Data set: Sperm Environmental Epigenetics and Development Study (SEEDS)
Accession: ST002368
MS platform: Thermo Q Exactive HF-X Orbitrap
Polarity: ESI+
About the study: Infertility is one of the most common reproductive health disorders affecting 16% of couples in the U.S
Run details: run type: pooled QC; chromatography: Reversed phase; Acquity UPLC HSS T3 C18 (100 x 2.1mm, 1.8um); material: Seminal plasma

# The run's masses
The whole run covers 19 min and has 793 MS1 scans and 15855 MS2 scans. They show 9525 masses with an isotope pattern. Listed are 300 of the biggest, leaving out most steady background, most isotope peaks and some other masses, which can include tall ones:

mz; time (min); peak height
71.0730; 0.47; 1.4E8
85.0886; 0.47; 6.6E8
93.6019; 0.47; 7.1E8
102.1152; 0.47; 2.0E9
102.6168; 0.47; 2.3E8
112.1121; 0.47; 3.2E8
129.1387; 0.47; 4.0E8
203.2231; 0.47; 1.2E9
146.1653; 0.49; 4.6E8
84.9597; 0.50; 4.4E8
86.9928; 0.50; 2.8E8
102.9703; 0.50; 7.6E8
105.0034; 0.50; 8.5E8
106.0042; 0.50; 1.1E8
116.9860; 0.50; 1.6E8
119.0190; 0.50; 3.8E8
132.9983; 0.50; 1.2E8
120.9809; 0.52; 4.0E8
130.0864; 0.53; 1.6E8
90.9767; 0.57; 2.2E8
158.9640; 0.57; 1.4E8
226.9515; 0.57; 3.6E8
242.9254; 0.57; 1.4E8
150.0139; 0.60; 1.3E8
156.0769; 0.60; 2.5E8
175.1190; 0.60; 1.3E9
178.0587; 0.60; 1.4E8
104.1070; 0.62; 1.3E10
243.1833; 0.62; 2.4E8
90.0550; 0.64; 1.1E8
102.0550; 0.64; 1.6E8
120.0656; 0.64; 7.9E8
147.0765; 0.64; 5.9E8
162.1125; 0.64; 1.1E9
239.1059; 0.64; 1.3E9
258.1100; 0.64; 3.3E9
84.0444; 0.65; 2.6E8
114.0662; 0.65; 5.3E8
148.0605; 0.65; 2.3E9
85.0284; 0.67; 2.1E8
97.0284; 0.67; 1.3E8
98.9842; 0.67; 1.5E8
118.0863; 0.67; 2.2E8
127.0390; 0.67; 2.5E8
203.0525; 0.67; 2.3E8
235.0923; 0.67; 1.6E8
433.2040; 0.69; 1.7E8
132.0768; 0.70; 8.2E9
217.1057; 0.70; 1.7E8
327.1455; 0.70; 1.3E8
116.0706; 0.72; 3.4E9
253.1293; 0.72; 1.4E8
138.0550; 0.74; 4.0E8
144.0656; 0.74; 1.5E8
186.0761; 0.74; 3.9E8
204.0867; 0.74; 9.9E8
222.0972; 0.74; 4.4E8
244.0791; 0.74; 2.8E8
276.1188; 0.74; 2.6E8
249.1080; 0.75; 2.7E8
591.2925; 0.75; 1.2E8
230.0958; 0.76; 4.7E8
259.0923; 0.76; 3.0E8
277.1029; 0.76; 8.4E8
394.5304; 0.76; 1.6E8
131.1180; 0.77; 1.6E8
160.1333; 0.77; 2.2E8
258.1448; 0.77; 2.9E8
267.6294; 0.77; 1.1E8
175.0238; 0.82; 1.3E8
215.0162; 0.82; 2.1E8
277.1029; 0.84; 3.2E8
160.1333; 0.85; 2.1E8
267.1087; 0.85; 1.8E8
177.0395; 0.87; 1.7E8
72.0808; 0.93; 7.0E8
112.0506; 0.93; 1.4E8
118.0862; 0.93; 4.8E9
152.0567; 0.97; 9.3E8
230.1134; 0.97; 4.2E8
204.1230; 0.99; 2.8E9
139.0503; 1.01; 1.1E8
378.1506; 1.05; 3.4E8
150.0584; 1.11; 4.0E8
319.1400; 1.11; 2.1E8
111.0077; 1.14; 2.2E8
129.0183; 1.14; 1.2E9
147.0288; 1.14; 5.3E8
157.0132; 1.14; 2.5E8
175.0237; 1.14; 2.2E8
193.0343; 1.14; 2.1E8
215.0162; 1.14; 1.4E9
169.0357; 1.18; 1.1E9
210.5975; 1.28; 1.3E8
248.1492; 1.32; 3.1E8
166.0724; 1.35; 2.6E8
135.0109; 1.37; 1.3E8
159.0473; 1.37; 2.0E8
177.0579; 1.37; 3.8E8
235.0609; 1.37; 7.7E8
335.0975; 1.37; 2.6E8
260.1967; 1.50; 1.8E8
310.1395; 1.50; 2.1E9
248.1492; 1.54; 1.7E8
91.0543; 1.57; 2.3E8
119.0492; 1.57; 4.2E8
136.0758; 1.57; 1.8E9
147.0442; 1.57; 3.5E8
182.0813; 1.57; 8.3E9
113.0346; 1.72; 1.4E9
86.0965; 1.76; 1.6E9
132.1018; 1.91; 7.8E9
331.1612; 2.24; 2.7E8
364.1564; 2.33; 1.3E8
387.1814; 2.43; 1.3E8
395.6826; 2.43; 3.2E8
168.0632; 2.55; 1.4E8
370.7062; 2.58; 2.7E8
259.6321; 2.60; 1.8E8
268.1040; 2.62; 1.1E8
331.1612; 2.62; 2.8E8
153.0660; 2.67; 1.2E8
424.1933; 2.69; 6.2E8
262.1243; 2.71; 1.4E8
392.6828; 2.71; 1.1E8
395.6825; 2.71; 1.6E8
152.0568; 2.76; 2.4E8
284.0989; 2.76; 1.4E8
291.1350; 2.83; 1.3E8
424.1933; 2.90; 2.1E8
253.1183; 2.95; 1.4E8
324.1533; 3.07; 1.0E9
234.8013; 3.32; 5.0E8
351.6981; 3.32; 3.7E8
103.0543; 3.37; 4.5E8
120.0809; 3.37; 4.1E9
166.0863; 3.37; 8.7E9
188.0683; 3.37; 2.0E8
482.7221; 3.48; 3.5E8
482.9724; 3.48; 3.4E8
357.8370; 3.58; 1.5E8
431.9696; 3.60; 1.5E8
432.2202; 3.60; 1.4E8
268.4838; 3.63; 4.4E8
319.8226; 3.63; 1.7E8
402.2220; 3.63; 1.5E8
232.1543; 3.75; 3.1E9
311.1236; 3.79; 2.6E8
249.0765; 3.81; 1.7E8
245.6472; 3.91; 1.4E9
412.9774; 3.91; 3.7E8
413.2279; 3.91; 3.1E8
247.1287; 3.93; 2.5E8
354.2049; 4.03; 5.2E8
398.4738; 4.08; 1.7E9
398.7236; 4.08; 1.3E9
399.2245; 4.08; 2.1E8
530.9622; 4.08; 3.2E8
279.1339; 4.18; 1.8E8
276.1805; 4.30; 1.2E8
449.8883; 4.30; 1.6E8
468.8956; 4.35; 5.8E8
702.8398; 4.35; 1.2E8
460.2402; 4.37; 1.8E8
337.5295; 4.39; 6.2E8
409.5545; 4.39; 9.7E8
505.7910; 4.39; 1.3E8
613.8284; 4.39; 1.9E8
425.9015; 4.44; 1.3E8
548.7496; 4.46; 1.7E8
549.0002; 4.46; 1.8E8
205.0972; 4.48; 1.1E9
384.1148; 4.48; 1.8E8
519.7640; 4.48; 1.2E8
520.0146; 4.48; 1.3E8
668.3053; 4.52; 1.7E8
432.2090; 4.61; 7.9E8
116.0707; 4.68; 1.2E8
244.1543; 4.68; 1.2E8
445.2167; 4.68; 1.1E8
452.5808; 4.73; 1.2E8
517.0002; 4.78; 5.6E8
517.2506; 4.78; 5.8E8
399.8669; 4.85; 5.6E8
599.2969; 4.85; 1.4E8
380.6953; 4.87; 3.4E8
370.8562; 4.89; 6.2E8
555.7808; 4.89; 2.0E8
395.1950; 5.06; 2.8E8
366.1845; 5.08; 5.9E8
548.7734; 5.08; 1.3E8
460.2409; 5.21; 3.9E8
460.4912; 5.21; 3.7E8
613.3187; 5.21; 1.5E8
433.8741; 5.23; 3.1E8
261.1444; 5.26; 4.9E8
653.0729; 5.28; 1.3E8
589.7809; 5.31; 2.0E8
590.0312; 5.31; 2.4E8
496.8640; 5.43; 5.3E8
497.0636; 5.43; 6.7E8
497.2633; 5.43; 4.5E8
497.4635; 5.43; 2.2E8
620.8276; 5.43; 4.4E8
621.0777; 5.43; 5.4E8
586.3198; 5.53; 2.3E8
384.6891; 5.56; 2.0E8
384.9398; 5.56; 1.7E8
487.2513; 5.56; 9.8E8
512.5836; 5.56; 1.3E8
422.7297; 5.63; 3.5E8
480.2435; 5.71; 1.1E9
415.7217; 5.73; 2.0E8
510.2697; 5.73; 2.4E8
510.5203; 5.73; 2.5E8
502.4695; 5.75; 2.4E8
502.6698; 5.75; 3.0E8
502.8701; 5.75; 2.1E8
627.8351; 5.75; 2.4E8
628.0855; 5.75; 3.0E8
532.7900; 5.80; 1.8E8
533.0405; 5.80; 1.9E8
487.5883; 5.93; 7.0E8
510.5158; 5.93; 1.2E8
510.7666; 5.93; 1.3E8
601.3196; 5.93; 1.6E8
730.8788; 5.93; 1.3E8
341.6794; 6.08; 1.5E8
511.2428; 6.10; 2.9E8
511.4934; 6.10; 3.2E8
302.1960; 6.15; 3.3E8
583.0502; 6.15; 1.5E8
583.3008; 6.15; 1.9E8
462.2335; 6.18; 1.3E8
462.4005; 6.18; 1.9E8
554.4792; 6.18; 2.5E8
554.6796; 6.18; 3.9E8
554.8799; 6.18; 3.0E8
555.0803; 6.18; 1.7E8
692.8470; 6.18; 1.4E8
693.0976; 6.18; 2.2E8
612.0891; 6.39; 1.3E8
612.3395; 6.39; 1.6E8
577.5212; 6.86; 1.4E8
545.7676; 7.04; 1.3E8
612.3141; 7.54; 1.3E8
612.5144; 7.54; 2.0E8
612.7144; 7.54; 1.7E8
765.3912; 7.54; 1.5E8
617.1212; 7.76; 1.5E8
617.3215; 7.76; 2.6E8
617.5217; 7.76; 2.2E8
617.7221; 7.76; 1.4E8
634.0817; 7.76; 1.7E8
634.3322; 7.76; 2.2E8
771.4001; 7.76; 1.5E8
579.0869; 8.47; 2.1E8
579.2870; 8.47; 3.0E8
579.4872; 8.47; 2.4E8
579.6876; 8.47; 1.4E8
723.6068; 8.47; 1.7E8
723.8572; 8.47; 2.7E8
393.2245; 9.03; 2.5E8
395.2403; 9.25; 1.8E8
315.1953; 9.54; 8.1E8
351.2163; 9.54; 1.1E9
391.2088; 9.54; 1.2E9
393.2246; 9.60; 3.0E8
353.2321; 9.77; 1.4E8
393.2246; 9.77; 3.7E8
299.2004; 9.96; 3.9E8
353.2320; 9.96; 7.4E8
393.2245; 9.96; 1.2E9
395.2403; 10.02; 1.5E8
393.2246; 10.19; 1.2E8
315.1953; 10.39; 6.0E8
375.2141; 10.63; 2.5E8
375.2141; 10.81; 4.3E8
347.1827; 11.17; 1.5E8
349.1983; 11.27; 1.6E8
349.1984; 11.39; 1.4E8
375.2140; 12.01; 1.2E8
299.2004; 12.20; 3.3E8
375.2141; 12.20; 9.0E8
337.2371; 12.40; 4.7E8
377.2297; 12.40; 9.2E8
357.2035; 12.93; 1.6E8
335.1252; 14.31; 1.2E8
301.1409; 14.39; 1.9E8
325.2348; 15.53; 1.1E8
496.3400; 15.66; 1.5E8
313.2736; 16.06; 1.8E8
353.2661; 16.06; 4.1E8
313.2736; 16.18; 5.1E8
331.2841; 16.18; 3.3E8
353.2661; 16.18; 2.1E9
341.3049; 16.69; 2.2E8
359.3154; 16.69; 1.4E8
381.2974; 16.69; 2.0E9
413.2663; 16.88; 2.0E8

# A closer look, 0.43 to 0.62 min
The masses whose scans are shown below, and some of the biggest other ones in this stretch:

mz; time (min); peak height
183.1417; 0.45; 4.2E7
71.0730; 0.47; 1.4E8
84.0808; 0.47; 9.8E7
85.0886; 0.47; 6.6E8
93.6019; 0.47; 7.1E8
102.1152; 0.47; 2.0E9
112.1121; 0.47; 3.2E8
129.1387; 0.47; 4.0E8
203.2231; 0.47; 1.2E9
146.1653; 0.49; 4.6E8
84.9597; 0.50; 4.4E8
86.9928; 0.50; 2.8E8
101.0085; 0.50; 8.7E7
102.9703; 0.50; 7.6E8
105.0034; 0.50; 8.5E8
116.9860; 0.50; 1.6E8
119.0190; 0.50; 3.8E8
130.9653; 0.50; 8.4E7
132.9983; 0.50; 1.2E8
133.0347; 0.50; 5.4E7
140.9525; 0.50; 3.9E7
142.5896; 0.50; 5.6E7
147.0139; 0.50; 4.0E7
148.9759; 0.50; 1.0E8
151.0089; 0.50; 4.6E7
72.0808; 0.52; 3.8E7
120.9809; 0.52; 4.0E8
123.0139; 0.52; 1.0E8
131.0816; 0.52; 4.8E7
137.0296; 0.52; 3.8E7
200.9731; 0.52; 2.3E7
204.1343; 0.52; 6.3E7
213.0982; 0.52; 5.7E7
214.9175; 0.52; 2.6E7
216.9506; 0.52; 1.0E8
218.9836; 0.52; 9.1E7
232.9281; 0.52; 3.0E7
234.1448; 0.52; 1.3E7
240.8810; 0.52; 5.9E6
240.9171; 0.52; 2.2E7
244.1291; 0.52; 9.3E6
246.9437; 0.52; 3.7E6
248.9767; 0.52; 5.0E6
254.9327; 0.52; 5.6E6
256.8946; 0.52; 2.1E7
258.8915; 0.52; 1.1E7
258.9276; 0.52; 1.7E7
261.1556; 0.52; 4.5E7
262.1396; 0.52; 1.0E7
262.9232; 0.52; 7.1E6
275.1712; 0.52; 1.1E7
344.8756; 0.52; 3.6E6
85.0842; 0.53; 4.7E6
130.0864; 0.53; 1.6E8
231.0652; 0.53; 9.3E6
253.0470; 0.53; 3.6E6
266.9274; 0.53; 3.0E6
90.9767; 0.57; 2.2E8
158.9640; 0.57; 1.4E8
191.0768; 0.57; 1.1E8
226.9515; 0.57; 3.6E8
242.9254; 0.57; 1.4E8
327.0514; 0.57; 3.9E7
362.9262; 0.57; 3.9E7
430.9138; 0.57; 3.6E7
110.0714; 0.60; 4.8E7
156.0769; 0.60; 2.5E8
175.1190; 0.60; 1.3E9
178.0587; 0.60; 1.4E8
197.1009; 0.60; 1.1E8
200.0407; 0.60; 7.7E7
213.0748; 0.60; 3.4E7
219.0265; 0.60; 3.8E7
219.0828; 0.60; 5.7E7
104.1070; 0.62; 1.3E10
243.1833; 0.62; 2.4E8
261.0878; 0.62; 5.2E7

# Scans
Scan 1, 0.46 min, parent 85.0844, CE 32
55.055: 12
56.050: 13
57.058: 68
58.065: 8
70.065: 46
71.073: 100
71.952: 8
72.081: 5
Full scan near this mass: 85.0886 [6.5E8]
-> Ion C5H10N+, likely [M+H]+ of C5H9N; structure open. What was isolated is the M+1 isotope of that ion. Estimated probability 0.77. The spectrum may be mixed.

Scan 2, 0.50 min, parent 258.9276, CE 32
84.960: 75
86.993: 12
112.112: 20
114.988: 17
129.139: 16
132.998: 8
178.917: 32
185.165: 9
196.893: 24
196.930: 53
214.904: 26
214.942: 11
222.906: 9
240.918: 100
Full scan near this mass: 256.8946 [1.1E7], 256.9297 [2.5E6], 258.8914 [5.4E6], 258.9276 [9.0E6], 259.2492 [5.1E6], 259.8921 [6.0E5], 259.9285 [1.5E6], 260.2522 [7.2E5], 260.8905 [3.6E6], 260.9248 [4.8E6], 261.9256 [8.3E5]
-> Likely inorganic or metal-containing ion. Estimated probability 0.80. The spectrum may be mixed.

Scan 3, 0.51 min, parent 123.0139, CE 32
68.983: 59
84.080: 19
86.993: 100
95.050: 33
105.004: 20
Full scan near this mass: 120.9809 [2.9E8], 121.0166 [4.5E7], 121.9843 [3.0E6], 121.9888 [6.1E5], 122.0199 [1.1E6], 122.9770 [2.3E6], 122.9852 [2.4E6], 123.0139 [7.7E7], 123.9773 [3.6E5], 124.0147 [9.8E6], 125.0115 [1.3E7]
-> Reads as magnesium adduct ion (MgCH7O5+). Estimated probability 0.66.

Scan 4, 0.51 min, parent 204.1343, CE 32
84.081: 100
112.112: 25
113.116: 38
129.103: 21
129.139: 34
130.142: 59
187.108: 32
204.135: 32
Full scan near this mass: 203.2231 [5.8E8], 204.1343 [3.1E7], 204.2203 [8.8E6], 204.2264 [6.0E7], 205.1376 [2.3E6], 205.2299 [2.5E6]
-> [M+H]+ of C8H17N3O3; a weak lead is lysylglycine, NCCCCC(N)C(=O)NCC(=O)O or something close to it. Estimated probability 0.64. Likely class: Carboxylic acids and derivatives. The spectrum may be mixed.
Peaks: 84.081: C5H10N+; 112.112: C7H14N+; 129.103: C6H13N2O+; 129.139: C7H17N2+; 187.108: C8H15N2O3+; 204.135: C8H18N3O3+ (precursor)

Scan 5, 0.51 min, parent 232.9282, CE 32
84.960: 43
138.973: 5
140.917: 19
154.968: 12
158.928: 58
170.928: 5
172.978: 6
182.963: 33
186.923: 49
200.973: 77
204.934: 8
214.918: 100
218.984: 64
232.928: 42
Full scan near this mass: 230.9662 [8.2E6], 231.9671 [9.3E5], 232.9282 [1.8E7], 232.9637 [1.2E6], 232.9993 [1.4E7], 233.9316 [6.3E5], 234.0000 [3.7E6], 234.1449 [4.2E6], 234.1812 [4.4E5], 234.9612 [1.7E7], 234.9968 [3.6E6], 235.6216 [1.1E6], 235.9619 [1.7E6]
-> Tentative composition C4H3NaO6PS+.

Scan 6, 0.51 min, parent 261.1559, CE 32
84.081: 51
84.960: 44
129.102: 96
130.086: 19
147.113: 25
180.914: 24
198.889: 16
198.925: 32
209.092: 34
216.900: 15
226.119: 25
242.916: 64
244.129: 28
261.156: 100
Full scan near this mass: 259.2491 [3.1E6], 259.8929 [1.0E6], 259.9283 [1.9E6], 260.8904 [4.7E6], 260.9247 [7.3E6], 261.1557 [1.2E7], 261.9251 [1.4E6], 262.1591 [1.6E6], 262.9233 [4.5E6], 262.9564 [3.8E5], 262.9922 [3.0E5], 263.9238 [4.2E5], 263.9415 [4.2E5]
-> [M+H]+ of C10H20N4O4; a weak lead is Asparaginyl-Lysine, NCCCCC(NC(=O)C(N)CC(N)=O)C(=O)O or something close to it. Estimated probability 0.51. Likely class: Carboxylic acids and derivatives.
Peaks: 84.081: C5H10N+; 129.102: C6H13N2O+; 130.086: C6H12NO2+; 147.113: C6H15N2O2+; 226.119: C10H16N3O3+; 244.129: C10H18N3O4+; 261.156: C10H21N4O4+ (precursor)
Chance of each structure for C10H20N4O4 [M+H]+: Asparaginyl-Lysine, NCCCCC(NC(=O)C(N)CC(N)=O)C(=O)O 0.35; other 0.65

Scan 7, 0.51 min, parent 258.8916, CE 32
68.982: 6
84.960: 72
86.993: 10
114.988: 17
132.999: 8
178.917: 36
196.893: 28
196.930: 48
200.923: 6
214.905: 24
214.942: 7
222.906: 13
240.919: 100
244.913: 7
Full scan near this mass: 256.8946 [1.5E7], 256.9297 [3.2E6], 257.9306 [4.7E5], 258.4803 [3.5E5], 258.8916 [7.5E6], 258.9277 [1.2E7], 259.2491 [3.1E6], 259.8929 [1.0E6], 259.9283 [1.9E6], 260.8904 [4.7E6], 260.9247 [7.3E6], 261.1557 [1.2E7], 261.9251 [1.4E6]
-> Likely inorganic or metal-containing ion. Estimated probability 0.80. The spectrum may be mixed.

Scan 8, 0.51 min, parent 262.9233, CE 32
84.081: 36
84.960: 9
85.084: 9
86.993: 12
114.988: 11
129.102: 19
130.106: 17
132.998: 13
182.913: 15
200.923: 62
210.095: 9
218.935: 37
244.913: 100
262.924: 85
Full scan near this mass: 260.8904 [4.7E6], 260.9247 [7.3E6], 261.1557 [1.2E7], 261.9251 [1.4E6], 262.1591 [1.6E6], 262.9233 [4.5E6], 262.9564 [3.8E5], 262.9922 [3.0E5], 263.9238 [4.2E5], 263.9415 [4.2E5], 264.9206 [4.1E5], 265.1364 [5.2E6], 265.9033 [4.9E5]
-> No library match. No formula scored well. Losses from the precursor: H2O to 244.913.

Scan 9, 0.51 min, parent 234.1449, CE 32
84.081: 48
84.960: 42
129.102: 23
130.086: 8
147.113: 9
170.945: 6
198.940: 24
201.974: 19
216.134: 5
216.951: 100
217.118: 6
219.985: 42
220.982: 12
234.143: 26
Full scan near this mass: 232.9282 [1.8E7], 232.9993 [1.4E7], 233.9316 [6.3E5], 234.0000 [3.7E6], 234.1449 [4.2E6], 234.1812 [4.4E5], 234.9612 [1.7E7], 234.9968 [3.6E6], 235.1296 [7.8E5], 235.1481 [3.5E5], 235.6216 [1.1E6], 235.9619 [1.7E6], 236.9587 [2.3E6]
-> Ion C9H20N3O4+, likely [M+H]+ of C9H19N3O4; structure open. Much of the strong signal is not assigned to this ion. The spectrum may be mixed.

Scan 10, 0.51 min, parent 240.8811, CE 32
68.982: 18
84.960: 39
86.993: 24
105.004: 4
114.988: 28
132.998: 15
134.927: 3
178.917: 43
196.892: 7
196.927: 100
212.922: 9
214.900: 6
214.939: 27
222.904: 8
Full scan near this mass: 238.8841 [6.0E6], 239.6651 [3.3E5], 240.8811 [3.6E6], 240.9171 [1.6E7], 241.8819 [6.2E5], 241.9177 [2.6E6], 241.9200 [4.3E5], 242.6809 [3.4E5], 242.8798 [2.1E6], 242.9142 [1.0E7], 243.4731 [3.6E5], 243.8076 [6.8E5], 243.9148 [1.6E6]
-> Likely inorganic or metal-containing ion. Estimated probability 0.80. The spectrum may be mixed.

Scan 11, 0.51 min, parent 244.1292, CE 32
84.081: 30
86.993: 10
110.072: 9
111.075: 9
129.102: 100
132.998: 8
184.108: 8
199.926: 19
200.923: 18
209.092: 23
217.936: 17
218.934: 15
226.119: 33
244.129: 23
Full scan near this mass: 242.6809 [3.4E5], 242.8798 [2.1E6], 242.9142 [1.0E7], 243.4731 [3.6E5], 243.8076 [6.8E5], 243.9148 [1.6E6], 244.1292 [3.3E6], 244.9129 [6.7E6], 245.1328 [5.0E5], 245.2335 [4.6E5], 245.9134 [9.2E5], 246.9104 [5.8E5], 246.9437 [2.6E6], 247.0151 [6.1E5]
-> Comes out with scan 6, and the two masses fit one molecule, C10H20N4O4, as [M+H]+ there and [M+H-NH3]+ here. Going by this scan only: [M+H-H2O]+ of C10H19N3O5; a weak lead is Alpha-Aspartyl-lysine, NCCCCC(NC(=O)C(N)CC(=O)O)C(=O)O or something close to it. Estimated probability 0.52. Likely class: Carboxylic acids and derivatives.
Peaks: 84.081: C5H10N+; 110.072: C5H8N3+; 129.102: C6H13N2O+; 184.108: C8H14N3O2+; 209.092: C10H13N2O3+; 226.119: C10H16N3O3+; 244.129: C10H18N3O4+ (precursor)

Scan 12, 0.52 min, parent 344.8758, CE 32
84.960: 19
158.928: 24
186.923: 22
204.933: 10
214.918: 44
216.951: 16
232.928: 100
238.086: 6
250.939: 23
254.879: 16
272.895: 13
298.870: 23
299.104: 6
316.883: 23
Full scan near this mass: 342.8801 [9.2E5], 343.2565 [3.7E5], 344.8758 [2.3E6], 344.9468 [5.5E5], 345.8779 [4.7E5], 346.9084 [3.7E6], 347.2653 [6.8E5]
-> Likely inorganic or metal-containing ion. Estimated probability 0.80.

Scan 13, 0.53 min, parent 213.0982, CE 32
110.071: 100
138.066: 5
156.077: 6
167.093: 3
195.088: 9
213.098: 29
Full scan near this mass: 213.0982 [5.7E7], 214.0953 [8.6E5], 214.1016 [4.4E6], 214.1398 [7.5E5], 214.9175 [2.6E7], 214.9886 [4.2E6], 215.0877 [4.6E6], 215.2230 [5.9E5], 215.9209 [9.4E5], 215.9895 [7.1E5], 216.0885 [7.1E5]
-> [M+H]+ of C8H12N4O3; probably Gly-his, NCC(=O)NC(Cc1cnc[nH]1)C(=O)O or a near isomer. Estimated probability 0.74. Likely class: Carboxylic acids and derivatives.
Peaks: 110.071: C5H8N3+; 138.066: C6H8N3O+; 156.077: C6H10N3O2+; 195.088: C8H11N4O2+; 213.098: C8H13N4O3+ (precursor)

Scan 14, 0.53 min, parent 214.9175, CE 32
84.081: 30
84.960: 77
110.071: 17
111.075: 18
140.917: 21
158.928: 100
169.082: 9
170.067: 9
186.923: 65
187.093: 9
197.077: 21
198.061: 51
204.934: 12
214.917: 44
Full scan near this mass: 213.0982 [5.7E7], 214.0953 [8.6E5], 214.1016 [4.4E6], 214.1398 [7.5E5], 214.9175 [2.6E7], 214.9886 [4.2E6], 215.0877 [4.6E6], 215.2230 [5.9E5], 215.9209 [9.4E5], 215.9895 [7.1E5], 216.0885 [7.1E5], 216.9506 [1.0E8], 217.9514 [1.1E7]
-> Likely inorganic or metal-containing ion. Estimated probability 0.80.

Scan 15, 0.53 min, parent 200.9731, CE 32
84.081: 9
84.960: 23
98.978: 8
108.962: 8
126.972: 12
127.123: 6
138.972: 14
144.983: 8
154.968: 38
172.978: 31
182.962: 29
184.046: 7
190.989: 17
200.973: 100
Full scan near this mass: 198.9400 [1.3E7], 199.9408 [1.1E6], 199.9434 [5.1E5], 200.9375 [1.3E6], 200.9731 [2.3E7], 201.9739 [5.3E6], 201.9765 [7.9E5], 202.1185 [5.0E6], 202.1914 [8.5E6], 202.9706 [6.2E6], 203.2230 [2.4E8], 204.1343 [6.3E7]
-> Likely inorganic or metal-containing ion. Estimated probability 0.80.

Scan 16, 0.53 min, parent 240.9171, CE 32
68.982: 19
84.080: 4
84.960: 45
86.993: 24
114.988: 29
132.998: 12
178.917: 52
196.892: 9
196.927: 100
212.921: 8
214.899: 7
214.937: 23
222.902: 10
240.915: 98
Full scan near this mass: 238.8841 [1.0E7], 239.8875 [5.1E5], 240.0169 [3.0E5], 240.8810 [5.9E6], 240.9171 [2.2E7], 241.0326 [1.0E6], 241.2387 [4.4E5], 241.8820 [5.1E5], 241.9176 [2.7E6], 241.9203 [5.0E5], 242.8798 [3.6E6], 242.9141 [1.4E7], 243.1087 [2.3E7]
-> Likely inorganic or metal-containing ion. Estimated probability 0.80.

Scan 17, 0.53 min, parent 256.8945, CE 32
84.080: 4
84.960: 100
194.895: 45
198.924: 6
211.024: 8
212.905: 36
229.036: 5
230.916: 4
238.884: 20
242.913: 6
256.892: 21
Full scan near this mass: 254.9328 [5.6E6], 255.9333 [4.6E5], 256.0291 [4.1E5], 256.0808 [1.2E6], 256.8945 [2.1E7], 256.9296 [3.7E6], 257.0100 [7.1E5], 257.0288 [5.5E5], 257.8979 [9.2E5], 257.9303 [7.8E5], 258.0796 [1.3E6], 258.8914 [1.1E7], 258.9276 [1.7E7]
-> Likely inorganic or metal-containing ion. Estimated probability 0.80.

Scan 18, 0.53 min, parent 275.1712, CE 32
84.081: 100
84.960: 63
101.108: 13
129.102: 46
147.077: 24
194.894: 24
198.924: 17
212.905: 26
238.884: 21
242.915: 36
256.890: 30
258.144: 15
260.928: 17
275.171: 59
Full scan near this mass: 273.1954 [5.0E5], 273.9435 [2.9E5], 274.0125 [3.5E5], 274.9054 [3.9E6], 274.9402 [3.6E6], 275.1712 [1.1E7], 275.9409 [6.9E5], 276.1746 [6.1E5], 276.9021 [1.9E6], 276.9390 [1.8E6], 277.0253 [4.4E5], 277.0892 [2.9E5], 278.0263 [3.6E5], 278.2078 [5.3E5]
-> Ion C11H23N4O4+, likely [M+H]+ of C11H22N4O4; structure open.

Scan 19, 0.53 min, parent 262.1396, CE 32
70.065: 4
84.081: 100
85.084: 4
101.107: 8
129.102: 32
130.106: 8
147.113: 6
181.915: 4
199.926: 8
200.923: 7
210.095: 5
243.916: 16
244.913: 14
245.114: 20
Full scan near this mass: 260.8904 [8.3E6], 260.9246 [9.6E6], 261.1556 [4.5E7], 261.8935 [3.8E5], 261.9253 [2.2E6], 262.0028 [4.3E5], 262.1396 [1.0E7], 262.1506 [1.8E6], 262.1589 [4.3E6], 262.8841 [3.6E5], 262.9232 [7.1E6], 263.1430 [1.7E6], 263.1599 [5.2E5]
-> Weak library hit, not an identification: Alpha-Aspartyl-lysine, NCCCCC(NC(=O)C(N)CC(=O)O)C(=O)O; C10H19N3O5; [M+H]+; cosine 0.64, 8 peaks. Tentative formulas, best first: C10H20N3O5+ 0.94. If right, neutral C10H19N3O5, [M+H]+. If C10H20N3O5+: peaks explained: 245.114 C10H17N2O5+, 147.113 C6H15N2O2+, 129.102 C6H13N2O+, 101.107 C5H13N2+, 84.081 C5H10N+, 70.065 C4H8N+. Losses from the precursor: NH3 to 245.114.

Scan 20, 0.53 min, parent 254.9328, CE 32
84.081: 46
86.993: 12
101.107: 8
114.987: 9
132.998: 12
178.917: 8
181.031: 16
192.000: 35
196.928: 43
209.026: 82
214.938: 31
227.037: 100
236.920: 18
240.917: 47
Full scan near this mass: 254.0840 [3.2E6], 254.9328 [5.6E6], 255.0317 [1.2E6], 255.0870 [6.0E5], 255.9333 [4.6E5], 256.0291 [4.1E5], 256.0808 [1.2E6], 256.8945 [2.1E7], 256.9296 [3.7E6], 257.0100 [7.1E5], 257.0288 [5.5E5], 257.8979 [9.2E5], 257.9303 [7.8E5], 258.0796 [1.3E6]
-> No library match. No formula scored well.

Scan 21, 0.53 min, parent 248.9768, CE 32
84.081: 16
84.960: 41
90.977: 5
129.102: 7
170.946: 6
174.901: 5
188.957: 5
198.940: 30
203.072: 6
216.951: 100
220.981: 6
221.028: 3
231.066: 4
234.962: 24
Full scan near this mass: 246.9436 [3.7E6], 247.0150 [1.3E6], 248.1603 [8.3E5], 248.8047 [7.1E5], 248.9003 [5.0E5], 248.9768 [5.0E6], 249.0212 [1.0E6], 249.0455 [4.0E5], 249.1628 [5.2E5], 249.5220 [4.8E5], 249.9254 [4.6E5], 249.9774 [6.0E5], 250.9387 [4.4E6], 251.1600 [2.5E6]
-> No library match. No formula scored well. Losses from the precursor: CH4O to 216.951.

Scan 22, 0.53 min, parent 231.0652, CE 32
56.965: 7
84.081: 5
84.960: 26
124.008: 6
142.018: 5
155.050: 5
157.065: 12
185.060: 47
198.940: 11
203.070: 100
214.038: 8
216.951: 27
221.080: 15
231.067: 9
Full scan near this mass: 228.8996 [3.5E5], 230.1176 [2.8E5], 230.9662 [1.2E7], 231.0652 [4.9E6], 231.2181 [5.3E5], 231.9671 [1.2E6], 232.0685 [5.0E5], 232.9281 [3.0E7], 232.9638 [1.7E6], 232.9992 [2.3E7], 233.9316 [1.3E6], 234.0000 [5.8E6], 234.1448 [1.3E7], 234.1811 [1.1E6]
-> Tentative composition C13H11O4+. The call may need more than this one scan. Estimated probability 0.71. The spectrum may be mixed.
Peaks: 155.050: C11H7O+; 157.065: C11H9O+; 185.060: C12H9O2+; 203.070: C12H11O3+; 231.067: C13H11O4+ (precursor)

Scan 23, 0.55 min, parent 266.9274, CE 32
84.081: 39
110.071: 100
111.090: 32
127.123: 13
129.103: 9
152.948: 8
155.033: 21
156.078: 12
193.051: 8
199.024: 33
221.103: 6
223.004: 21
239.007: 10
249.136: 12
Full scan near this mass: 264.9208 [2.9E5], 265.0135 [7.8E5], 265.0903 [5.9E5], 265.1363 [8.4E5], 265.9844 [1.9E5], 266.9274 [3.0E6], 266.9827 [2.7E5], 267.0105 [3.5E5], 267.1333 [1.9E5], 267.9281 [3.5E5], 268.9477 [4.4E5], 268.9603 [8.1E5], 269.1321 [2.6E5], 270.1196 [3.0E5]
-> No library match. No formula scored well.

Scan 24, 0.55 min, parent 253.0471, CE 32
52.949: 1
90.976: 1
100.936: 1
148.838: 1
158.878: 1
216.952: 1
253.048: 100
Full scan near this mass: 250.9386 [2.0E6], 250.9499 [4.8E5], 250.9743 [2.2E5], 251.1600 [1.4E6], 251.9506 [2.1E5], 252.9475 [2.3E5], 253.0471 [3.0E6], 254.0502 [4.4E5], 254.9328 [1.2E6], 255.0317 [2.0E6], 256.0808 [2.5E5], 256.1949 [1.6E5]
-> Likely inorganic or metal-containing ion. Estimated probability 0.65.

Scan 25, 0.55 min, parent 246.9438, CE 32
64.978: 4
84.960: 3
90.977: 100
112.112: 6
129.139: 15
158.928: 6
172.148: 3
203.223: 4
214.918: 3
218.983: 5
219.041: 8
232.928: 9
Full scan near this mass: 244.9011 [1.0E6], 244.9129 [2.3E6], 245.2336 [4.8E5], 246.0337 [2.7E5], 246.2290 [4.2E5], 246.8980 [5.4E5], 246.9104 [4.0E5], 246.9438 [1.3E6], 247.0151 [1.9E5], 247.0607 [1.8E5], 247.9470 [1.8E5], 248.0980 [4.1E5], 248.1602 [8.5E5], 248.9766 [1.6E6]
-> Likely inorganic or metal-containing ion. Estimated probability 0.65. The spectrum may be mixed.

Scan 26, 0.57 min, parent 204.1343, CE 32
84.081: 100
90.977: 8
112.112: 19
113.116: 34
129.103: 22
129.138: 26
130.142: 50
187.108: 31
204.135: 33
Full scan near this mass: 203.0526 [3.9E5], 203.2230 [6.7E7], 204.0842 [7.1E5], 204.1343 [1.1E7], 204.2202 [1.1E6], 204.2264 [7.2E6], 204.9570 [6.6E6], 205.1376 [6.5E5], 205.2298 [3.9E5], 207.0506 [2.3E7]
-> [M+H]+ of C8H17N3O3; probably GK dipeptide, NCCCCC(NC(=O)CN)C(=O)O or a near isomer. Estimated probability 0.74. Likely class: Carboxylic acids and derivatives.
Peaks: 84.081: C5H10N+; 112.112: C7H14N+; 129.103: C6H13N2O+; 129.138: C7H17N2+; 187.108: C8H15N2O3+; 204.135: C8H18N3O3+ (precursor)

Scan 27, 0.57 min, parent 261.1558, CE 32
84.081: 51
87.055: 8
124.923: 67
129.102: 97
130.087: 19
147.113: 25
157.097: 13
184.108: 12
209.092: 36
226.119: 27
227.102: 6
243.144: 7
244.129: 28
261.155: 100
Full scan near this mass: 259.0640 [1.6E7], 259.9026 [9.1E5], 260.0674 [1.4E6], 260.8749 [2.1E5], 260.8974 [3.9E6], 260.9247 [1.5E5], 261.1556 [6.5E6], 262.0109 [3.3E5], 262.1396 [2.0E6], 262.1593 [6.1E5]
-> [M+H]+ of C10H20N4O4; a weak lead is Asparaginyl-Lysine, NCCCCC(NC(=O)C(N)CC(N)=O)C(=O)O or something close to it. Estimated probability 0.61. Likely class: Carboxylic acids and derivatives.
Peaks: 84.081: C5H10N+; 87.055: C3H7N2O+; 129.102: C6H13N2O+; 130.087: C6H12NO2+; 147.113: C6H15N2O2+; 157.097: C7H13N2O2+; 184.108: C8H14N3O2+; 226.119: C10H16N3O3+; 244.129: C10H18N3O4+; 261.155: C10H21N4O4+ (precursor)

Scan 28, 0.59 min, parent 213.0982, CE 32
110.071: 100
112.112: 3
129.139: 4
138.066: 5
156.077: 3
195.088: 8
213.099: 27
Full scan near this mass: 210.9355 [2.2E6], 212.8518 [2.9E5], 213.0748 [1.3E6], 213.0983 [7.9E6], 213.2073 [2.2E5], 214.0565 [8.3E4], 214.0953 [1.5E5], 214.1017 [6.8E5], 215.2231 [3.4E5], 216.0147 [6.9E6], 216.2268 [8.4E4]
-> [M+H]+ of C8H12N4O3; a weak lead is Histidylglycine, NC(Cc1c[nH]cn1)C(=O)NCC(=O)O or something close to it. Estimated probability 0.68. Likely class: Carboxylic acids and derivatives.
Peaks: 110.071: C5H8N3+; 138.066: C6H8N3O+; 195.088: C8H11N4O2+; 213.099: C8H13N4O3+ (precursor)

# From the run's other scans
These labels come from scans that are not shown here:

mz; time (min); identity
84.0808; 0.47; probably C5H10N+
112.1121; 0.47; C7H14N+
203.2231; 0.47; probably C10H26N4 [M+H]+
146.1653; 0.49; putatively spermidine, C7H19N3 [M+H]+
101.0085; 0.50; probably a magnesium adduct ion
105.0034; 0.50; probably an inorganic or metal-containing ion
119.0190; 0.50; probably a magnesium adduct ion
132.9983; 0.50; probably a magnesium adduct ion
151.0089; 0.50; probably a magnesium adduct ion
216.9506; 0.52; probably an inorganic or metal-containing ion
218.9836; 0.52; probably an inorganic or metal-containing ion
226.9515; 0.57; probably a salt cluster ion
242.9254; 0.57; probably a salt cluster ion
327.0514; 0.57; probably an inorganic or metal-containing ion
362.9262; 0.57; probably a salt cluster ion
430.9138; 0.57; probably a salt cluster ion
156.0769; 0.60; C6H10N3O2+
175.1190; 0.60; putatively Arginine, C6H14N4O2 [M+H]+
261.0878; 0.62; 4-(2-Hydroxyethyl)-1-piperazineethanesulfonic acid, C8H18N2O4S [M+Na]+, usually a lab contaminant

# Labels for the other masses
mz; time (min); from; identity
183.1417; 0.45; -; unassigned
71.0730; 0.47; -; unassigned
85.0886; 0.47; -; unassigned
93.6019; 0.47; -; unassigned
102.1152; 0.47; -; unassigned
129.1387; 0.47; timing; probably [M+H-NH3]+ of the molecule that gives 146.1653 (putatively spermidine)
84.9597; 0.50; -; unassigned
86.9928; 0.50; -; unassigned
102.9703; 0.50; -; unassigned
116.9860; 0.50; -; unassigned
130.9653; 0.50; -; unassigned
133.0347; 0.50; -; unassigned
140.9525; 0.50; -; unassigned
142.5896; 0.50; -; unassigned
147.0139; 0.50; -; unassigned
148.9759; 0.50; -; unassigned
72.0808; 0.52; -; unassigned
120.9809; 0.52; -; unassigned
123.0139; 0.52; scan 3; probably a magnesium adduct ion
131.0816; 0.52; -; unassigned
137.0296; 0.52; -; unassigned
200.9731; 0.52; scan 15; probably an inorganic or metal-containing ion
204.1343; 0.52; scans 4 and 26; likely GK dipeptide or an isomer, C8H17N3O3 [M+H]+
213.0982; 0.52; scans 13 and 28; likely Gly-his or an isomer, C8H12N4O3 [M+H]+
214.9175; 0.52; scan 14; probably an inorganic or metal-containing ion
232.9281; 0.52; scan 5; tentatively C4H3NaO6PS+
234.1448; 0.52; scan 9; probably C9H19N3O4 [M+H]+ (the spectrum may be mixed)
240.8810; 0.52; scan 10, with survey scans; probably an isotope peak of 238.8841
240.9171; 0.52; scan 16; probably an inorganic or metal-containing ion
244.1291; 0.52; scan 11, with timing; tentatively Alpha-Aspartyl-lysine or an isomer, C10H19N3O5 [M+H-H2O]+, though it may just be [M+H-NH3]+ of the molecule that gives 261.1556 (tentatively Asparaginyl-Lysine or an isomer)
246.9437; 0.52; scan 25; probably an inorganic or metal-containing ion
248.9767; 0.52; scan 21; unassigned
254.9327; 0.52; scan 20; unassigned
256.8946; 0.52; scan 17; probably an inorganic or metal-containing ion
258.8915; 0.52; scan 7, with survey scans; probably an isotope peak of 256.8946
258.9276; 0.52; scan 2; probably an inorganic or metal-containing ion
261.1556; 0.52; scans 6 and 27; tentatively Asparaginyl-Lysine or an isomer, C10H20N4O4 [M+H]+
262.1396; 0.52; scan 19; unassigned
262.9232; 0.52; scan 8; unassigned
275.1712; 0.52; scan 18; probably C11H22N4O4 [M+H]+
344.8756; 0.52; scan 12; probably an inorganic or metal-containing ion
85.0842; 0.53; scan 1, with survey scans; probably an isotope peak of 84.0808
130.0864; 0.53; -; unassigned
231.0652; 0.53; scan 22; tentatively C13H11O4+ (the spectrum may be mixed)
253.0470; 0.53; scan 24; probably an inorganic or metal-containing ion
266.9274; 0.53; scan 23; unassigned
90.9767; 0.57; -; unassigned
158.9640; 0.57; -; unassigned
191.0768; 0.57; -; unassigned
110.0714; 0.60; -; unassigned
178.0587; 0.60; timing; probably [M+Na]+ of the molecule that gives 156.0769 (C6H9N3O2)
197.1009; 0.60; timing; probably [M+Na]+ of the molecule that gives 175.1190 (putatively Arginine)
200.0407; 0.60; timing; probably [M+2Na-H]+ of the molecule that gives 156.0769 (C6H9N3O2)
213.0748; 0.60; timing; probably [M+K]+ of the molecule that gives 175.1190 (putatively Arginine)
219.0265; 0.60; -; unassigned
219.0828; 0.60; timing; probably [M+2Na-H]+ of the molecule that gives 175.1190 (putatively Arginine)
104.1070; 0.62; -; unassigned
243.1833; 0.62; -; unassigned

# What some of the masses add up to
- At 0.49 min, 2 masses probably come from one molecule, putatively spermidine (C7H19N3): 146.1653 [M+H]+ and 129.1387 [M+H-NH3]+.
- At 0.60 min, 4 masses probably come from one molecule, putatively Arginine (C6H14N4O2): 175.1190 [M+H]+, 197.1009 [M+Na]+, 213.0748 [M+K]+ and 219.0828 [M+2Na-H]+.
- At 0.60 min, 3 masses probably come from one molecule, C6H9N3O2: 156.0769 [M+H]+, 178.0587 [M+Na]+ and 200.0407 [M+2Na-H]+.